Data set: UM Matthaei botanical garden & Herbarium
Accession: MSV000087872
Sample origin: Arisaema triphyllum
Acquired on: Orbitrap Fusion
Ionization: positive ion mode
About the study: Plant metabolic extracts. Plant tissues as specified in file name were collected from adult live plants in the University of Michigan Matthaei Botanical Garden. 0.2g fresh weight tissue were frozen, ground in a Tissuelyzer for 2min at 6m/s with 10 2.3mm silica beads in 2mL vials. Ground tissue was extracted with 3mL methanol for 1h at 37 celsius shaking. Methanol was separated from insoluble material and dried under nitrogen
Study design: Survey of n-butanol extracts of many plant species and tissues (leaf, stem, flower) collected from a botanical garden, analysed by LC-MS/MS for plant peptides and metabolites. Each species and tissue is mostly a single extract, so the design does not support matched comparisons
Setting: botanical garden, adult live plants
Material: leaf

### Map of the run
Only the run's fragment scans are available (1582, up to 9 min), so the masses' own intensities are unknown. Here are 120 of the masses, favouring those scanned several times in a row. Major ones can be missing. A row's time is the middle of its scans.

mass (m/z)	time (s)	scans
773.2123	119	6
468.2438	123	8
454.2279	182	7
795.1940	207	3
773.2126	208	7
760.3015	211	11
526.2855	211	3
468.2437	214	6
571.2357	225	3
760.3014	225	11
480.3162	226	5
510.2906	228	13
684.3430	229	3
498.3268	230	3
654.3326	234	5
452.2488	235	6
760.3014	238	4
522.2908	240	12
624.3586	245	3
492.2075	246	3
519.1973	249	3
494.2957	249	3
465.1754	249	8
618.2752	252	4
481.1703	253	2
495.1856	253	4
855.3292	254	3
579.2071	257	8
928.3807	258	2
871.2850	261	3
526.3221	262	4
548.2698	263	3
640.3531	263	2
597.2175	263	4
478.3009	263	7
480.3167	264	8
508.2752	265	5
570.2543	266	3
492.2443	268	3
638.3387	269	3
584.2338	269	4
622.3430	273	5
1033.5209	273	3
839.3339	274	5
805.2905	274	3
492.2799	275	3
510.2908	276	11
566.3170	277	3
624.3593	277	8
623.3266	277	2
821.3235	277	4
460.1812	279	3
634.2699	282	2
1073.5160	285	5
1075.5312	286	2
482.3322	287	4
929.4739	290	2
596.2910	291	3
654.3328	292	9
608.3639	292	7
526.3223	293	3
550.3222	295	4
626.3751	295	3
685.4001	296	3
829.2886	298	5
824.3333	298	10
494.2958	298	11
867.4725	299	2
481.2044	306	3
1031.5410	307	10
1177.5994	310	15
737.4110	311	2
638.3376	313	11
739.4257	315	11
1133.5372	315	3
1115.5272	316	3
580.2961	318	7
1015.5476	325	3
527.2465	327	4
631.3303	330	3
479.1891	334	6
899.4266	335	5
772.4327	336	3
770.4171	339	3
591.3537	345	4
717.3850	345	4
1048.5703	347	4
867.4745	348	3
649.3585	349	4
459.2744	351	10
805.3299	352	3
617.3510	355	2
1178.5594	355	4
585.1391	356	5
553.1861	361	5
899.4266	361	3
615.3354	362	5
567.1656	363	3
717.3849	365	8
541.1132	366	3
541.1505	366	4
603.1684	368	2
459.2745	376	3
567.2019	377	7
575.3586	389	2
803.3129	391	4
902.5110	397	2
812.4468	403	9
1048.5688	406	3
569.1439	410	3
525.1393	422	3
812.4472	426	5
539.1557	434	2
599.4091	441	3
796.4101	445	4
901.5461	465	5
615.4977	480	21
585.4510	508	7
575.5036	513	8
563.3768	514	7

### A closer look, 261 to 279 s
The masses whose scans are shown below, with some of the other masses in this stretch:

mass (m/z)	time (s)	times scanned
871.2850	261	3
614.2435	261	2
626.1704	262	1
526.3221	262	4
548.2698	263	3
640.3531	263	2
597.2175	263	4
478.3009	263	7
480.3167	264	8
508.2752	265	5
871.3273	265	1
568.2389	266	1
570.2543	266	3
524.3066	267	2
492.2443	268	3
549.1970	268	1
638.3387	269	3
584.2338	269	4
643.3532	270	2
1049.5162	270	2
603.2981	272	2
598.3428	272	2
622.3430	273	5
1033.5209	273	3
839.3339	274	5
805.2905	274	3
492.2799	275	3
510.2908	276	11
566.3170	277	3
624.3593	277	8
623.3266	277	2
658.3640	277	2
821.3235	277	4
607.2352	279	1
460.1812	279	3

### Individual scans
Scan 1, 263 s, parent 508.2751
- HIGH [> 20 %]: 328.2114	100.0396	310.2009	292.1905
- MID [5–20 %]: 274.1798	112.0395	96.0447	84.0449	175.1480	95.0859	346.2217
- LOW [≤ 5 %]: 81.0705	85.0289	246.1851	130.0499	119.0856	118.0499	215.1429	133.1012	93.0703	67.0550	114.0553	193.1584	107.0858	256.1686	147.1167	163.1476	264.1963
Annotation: Ion formula C23H42NO11+; adduct and structure open.
Peak formulas, by exact mass:
346.2217 C17H32NO6+
328.2114 C17H30NO5+
310.2009 C17H28NO4+
274.1798 C17H24NO2+
175.1480 C13H19+
112.0395 C5H6NO2+
100.0396 C4H6NO2+
96.0447 C5H6NO+
95.0859 C7H11+
85.0289 C4H5O2+
84.0449 C4H6NO+
81.0705 C6H9+

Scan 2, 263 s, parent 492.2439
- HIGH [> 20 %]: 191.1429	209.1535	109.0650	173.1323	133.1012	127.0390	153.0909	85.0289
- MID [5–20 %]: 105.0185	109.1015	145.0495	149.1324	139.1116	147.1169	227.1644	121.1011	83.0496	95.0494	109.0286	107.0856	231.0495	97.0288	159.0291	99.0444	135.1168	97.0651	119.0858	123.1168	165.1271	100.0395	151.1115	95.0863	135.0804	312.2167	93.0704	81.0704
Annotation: C22H38NO11+; most likely C22H34O11 as [M+NH4]+. No structure assigned.
Peak formulas, by exact mass:
312.2167 C17H30NO4+
231.0495 C9H11O7+
227.1644 C13H23O3+
209.1535 C13H21O2+
191.1429 C13H19O+
173.1323 C13H17+
165.1271 C11H17O+
159.0291 C6H7O5+
153.0909 C9H13O2+
151.1115 C10H15O+
149.1324 C11H17+
147.1169 C11H15+
145.0495 C6H9O4+
139.1116 C9H15O+
135.1168 C10H15+
135.0804 C9H11O+
133.1012 C10H13+
127.0390 C6H7O3+
123.1168 C9H15+
121.1011 C9H13+
119.0858 C9H11+
109.1015 C8H13+
109.0650 C7H9O+
109.0286 C6H5O2+
107.0856 C8H11+
105.0185 C3H5O4+
99.0444 C5H7O2+
97.0651 C6H9O+
97.0288 C5H5O2+
95.0863 C7H11+
95.0494 C6H7O+
93.0704 C7H9+
85.0289 C4H5O2+
83.0496 C5H7O+
81.0704 C6H9+

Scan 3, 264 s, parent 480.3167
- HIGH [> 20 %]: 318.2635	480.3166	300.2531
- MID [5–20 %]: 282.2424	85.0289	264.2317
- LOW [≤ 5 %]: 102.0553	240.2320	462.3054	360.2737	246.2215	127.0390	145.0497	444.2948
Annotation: Ion formula C23H46NO9+; adduct and structure open. Class: Fatty Acyls.
Peak formulas, by exact mass:
480.3166 precursor
462.3054 C23H44NO8+ (H2O lost)
360.2737 C19H38NO5+
318.2635 C17H36NO4+
300.2531 C17H34NO3+
282.2424 C17H32NO2+
240.2320 C15H30NO+
102.0553 C4H8NO2+
85.0289 C4H5O2+

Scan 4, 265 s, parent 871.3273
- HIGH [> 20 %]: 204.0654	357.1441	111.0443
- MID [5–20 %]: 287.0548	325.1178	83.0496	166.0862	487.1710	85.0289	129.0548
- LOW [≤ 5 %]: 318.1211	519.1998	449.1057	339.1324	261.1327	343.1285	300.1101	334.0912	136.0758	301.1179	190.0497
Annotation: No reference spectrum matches. No formula scored well. Low-mass fragments fit 129.0548 C6H9O3+, 111.0443 C6H7O2+, 85.0289 C4H5O2+, 83.0496 C5H7O+.

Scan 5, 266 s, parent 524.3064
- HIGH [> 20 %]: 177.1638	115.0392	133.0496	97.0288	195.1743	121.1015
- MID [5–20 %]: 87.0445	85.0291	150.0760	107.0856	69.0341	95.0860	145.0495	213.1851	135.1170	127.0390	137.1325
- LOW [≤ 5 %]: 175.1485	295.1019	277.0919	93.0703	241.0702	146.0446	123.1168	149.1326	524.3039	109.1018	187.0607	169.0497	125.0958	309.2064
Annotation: C24H42O11, [M+NH4]+, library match (level 2). SMILES CC(O)C=CC1C(C)CC(OC2OC(COC3OCC(O)(CO)C3O)C(O)C(O)C2O)CC1(C)C No standard was run, so an isomer is possible. Compound class: Lipids and lipid-like molecules / Prenol lipids.
Peak formulas, by exact mass:
524.3039 precursor
295.1019 C11H19O9+
277.0919 C11H17O8+
241.0702 C11H13O6+
213.1851 C13H25O2+
195.1743 C13H23O+
177.1638 C13H21+
150.0760 C5H12NO4+
145.0495 C6H9O4+
137.1325 C10H17+
135.1170 C10H15+
133.0496 C5H9O4+
127.0390 C6H7O3+
121.1015 C9H13+
115.0392 C5H7O3+
109.1018 C8H13+
107.0856 C8H11+
97.0288 C5H5O2+
95.0860 C7H11+
93.0703 C7H9+
87.0445 C4H7O2+
85.0291 C4H5O2+
69.0341 C4H5O+

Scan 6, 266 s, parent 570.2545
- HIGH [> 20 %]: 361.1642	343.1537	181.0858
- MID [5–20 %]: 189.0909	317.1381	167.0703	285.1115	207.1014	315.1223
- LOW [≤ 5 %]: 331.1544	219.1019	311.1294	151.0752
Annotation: Tentatively COc1cc(C2Oc3c(OC)cc(CCCO)cc3C2COC2OC(CO)C(O)C(O)C2O)cc(OC)c1O or a related isomer (C27H36O12, [M+NH4]+). Class: 2-arylbenzofuran flavonoids.
Peak formulas, by exact mass:
361.1642 C20H25O6+
343.1537 C20H23O5+
331.1544 C19H23O5+
317.1381 C18H21O5+
315.1223 C18H19O5+
285.1115 C17H17O4+
219.1019 C13H15O3+
207.1014 C12H15O3+
189.0909 C12H13O2+
181.0858 C10H13O3+
167.0703 C9H11O3+

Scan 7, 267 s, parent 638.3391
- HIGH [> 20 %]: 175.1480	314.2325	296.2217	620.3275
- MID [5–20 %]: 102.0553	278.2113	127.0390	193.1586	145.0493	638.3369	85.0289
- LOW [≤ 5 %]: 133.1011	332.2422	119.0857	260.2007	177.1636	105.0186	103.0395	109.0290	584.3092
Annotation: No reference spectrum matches. Ranked ion formulas (unconfirmed): C29H52NO14+ 0.81. The first would be C29H51NO14 as [M+H]+. Under C29H52NO14+: assigned product ions: 620.3275 C29H50NO13+, 314.2325 C17H32NO4+, 296.2217 C17H30NO3+, 278.2113 C17H28NO2+, 193.1586 C13H21O+, 175.1480 C13H19+, 145.0493 C6H9O4+, 133.1011 C10H13+, 127.0390 C6H7O3+, 102.0553 C4H8NO2+, 85.0289 C4H5O2+. Precursor loses H2O to 620.3275, C12H20O10 to 314.2325.

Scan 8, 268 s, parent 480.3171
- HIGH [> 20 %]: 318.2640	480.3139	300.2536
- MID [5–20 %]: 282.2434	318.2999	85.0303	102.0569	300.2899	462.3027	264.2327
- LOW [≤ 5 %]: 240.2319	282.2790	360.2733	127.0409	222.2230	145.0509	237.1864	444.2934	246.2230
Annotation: C23H46NO9+; most likely C23H45NO9 as [M+H]+. No structure assigned. Class: Fatty Acyls.
Peak formulas, by exact mass:
480.3139 precursor
360.2733 C19H38NO5+
318.2999 C18H40NO3+
318.2640 C17H36NO4+
300.2899 C18H38NO2+
300.2536 C17H34NO3+
282.2790 C18H36NO+
282.2434 C17H32NO2+
240.2319 C15H30NO+

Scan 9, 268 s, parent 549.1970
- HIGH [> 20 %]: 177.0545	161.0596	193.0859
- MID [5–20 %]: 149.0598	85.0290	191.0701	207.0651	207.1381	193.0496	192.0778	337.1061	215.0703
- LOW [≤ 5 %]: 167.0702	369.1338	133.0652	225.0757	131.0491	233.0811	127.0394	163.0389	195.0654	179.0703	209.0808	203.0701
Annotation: Ion formula C27H33O12+; adduct and structure open.
Peak formulas, by exact mass:
369.1338 C21H21O6+
337.1061 C20H17O5+
215.0703 C13H11O3+
207.1381 C13H19O2+
207.0651 C11H11O4+
193.0859 C11H13O3+
193.0496 C10H9O4+
191.0701 C11H11O3+
177.0545 C10H9O3+
167.0702 C9H11O3+
161.0596 C10H9O2+
149.0598 C9H9O2+
85.0290 C4H5O2+

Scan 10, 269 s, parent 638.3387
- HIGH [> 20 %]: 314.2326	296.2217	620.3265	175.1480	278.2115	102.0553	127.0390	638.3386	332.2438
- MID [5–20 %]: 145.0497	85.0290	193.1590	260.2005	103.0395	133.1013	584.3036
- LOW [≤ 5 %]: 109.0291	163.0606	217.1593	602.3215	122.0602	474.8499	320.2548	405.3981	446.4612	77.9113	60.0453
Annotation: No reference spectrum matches. Ranked ion formulas (unconfirmed): C29H52NO14+ 0.85. The first would be C29H51NO14 as [M+H]+. Under C29H52NO14+: fragment formulas: 620.3265 C29H50NO13+, 332.2438 C17H34NO5+, 314.2326 C17H32NO4+, 296.2217 C17H30NO3+, 278.2115 C17H28NO2+, 260.2005 C17H26NO+, 217.1593 C15H21O+, 193.1590 C13H21O+, 175.1480 C13H19+, 163.0606 C6H11O5+, 145.0497 C6H9O4+, 133.1013 C10H13+, 127.0390 C6H7O3+, 122.0602 C7H8NO+, 109.0291 C6H5O2+, 103.0395 C4H7O3+, 102.0553 C4H8NO2+, 85.0290 C4H5O2+. Precursor loses C12H20O10 to 314.2326.

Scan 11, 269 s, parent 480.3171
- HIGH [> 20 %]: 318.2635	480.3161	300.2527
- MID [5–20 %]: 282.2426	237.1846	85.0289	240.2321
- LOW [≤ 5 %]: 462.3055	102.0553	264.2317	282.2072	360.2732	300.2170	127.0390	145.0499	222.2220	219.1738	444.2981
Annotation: C23H46NO9+; most likely C23H45NO9 as [M+H]+. No structure assigned. Class: Fatty Acyls.
Peak formulas, by exact mass:
480.3161 precursor
462.3055 C23H44NO8+ (H2O lost)
318.2635 C17H36NO4+
300.2527 C17H34NO3+
282.2426 C17H32NO2+
240.2321 C15H30NO+
237.1846 C15H25O2+
102.0553 C4H8NO2+
85.0289 C4H5O2+

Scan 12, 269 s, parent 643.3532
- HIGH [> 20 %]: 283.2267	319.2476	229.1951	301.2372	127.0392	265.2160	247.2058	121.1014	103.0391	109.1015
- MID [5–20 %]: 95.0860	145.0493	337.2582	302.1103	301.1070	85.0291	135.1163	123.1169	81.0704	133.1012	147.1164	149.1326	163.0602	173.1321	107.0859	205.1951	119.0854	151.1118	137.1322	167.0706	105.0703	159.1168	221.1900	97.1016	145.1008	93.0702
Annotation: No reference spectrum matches. Ranked ion formulas (unconfirmed): C29H55O15+ 0.72. The first would be C29H54O15 as [M+H]+. Under C29H55O15+: assigned product ions: 337.2582 C17H37O6+, 319.2476 C17H35O5+, 301.2372 C17H33O4+, 301.1070 C17H17O5+, 283.2267 C17H31O3+, 265.2160 C17H29O2+, 247.2058 C17H27O+, 229.1951 C17H25+, 221.1900 C15H25O+, 205.1951 C15H25+, 173.1321 C13H17+, 167.0706 C9H11O3+, 163.0602 C6H11O5+, 159.1168 C12H15+, 151.1118 C10H15O+, 149.1326 C11H17+, 147.1164 C11H15+, 145.1008 C11H13+, 145.0493 C6H9O4+, 137.1322 C10H17+, 135.1163 C10H15+, 133.1012 C10H13+, 127.0392 C6H7O3+, 123.1169 C9H15+, 121.1014 C9H13+, 119.0854 C9H11+, 109.1015 C8H13+, 107.0859 C8H11+, 105.0703 C8H9+, 103.0391 C4H7O3+, 97.1016 C7H13+, 95.0860 C7H11+, 93.0702 C7H9+, 85.0291 C4H5O2+, 81.0704 C6H9+. Precursor loses C12H20O10 to 319.2476.

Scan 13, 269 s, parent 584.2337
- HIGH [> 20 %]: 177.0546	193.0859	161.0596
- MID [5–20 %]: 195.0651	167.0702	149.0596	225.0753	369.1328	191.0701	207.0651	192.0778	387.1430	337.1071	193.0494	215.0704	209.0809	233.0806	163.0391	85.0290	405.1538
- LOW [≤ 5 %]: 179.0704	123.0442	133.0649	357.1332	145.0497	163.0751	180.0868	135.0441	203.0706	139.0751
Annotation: C27H38NO13+; most likely C27H34O13 as [M+NH4]+. No structure assigned. Class: Benzodioxanes.
Peak formulas, by exact mass:
405.1538 C21H25O8+
387.1430 C21H23O7+
357.1332 C20H21O6+
233.0806 C13H13O4+
225.0753 C11H13O5+
215.0704 C13H11O3+
209.0809 C11H13O4+
207.0651 C11H11O4+
195.0651 C10H11O4+
193.0859 C11H13O3+
193.0494 C10H9O4+
192.0778 C11H12O3+•
191.0701 C11H11O3+
179.0704 C10H11O3+
177.0546 C10H9O3+
167.0702 C9H11O3+
163.0391 C9H7O3+
161.0596 C10H9O2+
149.0596 C9H9O2+
133.0649 C9H9O+
123.0442 C7H7O2+
85.0290 C4H5O2+
Chance of each structure for C27H34O13 [M+NH4]+:
COc1cc(C=CCO)cc2c1OC(CO)C(c1cc(OC)c(OC3OC(CO)C(O)C(O)C3O)c(OC)c1)O2 (in silico) 15%
not listed 85%

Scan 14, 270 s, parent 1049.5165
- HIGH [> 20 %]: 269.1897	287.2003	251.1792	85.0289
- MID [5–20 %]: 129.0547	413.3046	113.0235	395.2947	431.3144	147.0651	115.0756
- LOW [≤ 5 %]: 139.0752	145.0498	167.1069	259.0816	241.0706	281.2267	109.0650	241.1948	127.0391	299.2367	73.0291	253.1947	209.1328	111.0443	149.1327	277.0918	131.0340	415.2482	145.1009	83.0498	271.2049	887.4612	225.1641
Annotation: Ion formula C50H81O23+; adduct and structure open. Class: Steroids and steroid derivatives.
Peak formulas, by exact mass:
431.3144 C27H43O4+
413.3046 C27H41O3+
395.2947 C27H39O2+
287.2003 C19H27O2+
281.2267 C21H29+
269.1897 C19H25O+
259.0816 C11H15O7+
251.1792 C19H23+
241.0706 C11H13O6+
167.1069 C10H15O2+
147.0651 C6H11O4+
145.0498 C6H9O4+
139.0752 C8H11O2+
129.0547 C6H9O3+
115.0756 C6H11O2+
113.0235 C5H5O3+
85.0289 C4H5O2+

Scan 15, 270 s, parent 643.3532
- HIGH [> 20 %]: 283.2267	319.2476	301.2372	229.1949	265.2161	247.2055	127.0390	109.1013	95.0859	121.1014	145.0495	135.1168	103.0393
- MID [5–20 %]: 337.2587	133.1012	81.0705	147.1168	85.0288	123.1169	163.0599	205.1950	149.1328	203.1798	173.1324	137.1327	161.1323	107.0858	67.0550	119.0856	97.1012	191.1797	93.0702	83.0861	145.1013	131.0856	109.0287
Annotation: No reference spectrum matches. Ranked ion formulas (unconfirmed): C29H55O15+ 0.86. The first would be C29H54O15 as [M+H]+. Under C29H55O15+: peaks explained: 337.2587 C17H37O6+, 319.2476 C17H35O5+, 301.2372 C17H33O4+, 283.2267 C17H31O3+, 265.2161 C17H29O2+, 247.2055 C17H27O+, 229.1949 C17H25+, 205.1950 C15H25+, 203.1798 C15H23+, 191.1797 C14H23+, 173.1324 C13H17+, 163.0599 C6H11O5+, 161.1323 C12H17+, 149.1328 C11H17+, 147.1168 C11H15+, 145.1013 C11H13+, 145.0495 C6H9O4+, 137.1327 C10H17+, 135.1168 C10H15+, 133.1012 C10H13+, 131.0856 C10H11+, 127.0390 C6H7O3+, 123.1169 C9H15+, 121.1014 C9H13+, 119.0856 C9H11+, 109.1013 C8H13+, 109.0287 C6H5O2+, 107.0858 C8H11+, 103.0393 C4H7O3+, 97.1012 C7H13+, 95.0859 C7H11+, 93.0702 C7H9+, 85.0288 C4H5O2+, 83.0861 C6H11+, 81.0705 C6H9+, 67.0550 C5H7+. Precursor loses C12H20O10 to 319.2476.

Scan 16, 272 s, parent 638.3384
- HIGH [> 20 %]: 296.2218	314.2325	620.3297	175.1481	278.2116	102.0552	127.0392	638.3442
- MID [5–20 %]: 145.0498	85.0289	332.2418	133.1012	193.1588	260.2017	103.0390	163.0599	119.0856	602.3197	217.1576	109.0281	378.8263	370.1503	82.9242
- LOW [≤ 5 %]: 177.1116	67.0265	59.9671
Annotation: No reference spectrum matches. Ranked ion formulas (unconfirmed): C29H52NO14+ 0.83. The first would be C29H51NO14 as [M+H]+. Under C29H52NO14+: assigned ions: 620.3297 C29H50NO13+, 332.2418 C17H34NO5+, 314.2325 C17H32NO4+, 296.2218 C17H30NO3+, 278.2116 C17H28NO2+, 260.2017 C17H26NO+, 193.1588 C13H21O+, 177.1116 C8H17O4+, 175.1481 C13H19+, 163.0599 C6H11O5+, 145.0498 C6H9O4+, 133.1012 C10H13+, 127.0392 C6H7O3+, 119.0856 C9H11+, 109.0281 C6H5O2+, 103.0390 C4H7O3+, 102.0552 C4H8NO2+, 85.0289 C4H5O2+. Precursor loses H2O to 620.3297, C12H20O10 to 314.2325.

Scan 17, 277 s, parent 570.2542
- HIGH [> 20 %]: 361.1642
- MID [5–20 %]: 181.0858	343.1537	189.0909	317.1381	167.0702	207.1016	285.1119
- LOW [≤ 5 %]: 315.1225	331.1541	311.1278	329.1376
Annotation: Tentatively COc1cc(C2Oc3c(OC)cc(CCCO)cc3C2COC2OC(CO)C(O)C(O)C2O)cc(OC)c1O or a related isomer (C27H36O12, [M+NH4]+).
Peak formulas, by exact mass:
361.1642 C20H25O6+
343.1537 C20H23O5+
317.1381 C18H21O5+
285.1119 C17H17O4+
207.1016 C12H15O3+
189.0909 C12H13O2+
181.0858 C10H13O3+
167.0702 C9H11O3+

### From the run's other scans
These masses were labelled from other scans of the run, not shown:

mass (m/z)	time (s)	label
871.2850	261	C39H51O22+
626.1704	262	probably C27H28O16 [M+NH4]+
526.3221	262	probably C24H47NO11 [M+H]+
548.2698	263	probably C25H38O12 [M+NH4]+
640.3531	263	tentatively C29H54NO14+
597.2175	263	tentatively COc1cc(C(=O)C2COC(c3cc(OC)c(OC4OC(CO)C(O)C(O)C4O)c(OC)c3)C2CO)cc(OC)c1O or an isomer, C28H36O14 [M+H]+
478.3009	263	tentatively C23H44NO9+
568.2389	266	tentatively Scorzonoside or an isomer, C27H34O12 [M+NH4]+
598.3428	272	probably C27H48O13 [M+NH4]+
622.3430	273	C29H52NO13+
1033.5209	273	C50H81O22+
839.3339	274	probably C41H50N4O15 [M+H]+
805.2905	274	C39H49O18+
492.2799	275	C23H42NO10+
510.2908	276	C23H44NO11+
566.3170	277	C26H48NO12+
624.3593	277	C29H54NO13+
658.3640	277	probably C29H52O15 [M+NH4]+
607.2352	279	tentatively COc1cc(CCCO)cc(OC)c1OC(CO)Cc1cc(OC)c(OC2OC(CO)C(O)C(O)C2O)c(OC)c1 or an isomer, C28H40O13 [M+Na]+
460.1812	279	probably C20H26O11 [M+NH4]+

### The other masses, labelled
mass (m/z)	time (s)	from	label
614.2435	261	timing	probably [M+NH4]+ of the molecule that gives 597.2175 (C28H36O14)
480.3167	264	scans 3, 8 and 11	probably C23H45NO9 [M+H]+
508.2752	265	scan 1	C23H42NO11+
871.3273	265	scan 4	unknown
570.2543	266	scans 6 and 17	tentatively COc1cc(C2Oc3c(OC)cc(CCCO)cc3C2COC2OC(CO)C(O)C(O)C2O)cc(OC)c1O or an isomer, C27H36O12 [M+NH4]+
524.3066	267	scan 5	putatively CC(O)C=CC1C(C)CC(OC2OC(COC3OCC(O)(CO)C3O)C(O)C(O)C2O)CC1(C)C or an isomer, C24H42O11 [M+NH4]+
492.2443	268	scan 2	probably C22H34O11 [M+NH4]+
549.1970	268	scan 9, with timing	probably [M+H-H2O]+ of the molecule that gives 584.2338 (C27H34O13)
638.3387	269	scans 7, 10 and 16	unknown
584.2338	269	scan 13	probably C27H34O13 [M+NH4]+
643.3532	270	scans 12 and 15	unknown
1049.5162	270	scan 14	C50H81O23+
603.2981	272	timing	probably [M+Na]+ of the molecule that gives 598.3428 (C27H48O13)
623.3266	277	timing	probably [M+H-H2O]+ of the molecule that gives 658.3640 (C29H52O15)
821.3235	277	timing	probably [M+H-H2O]+ of the molecule that gives 839.3339 (C41H50N4O15)

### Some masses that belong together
- At 263 s, 2 masses probably come from one molecule, tentatively COc1cc(C(=O)C2COC(c3cc(OC)c(OC4OC(CO)C(O)C(O)C4O)c(OC)c3)C2CO)cc(OC)c1O or an isomer (C28H36O14): 597.2175 [M+H]+ and 614.2435 [M+NH4]+.
- At 269 s, 2 masses probably come from one molecule, C27H34O13: 584.2338 [M+NH4]+ and 549.1970 [M+H-H2O]+.
- At 272 s, 2 masses probably come from one molecule, C27H48O13: 598.3428 [M+NH4]+ and 603.2981 [M+Na]+.
- At 274 s, 2 masses probably come from one molecule, C41H50N4O15: 839.3339 [M+H]+ and 821.3235 [M+H-H2O]+.
- At 277 s, 2 masses probably come from one molecule, C29H52O15: 658.3640 [M+NH4]+ and 623.3266 [M+H-H2O]+.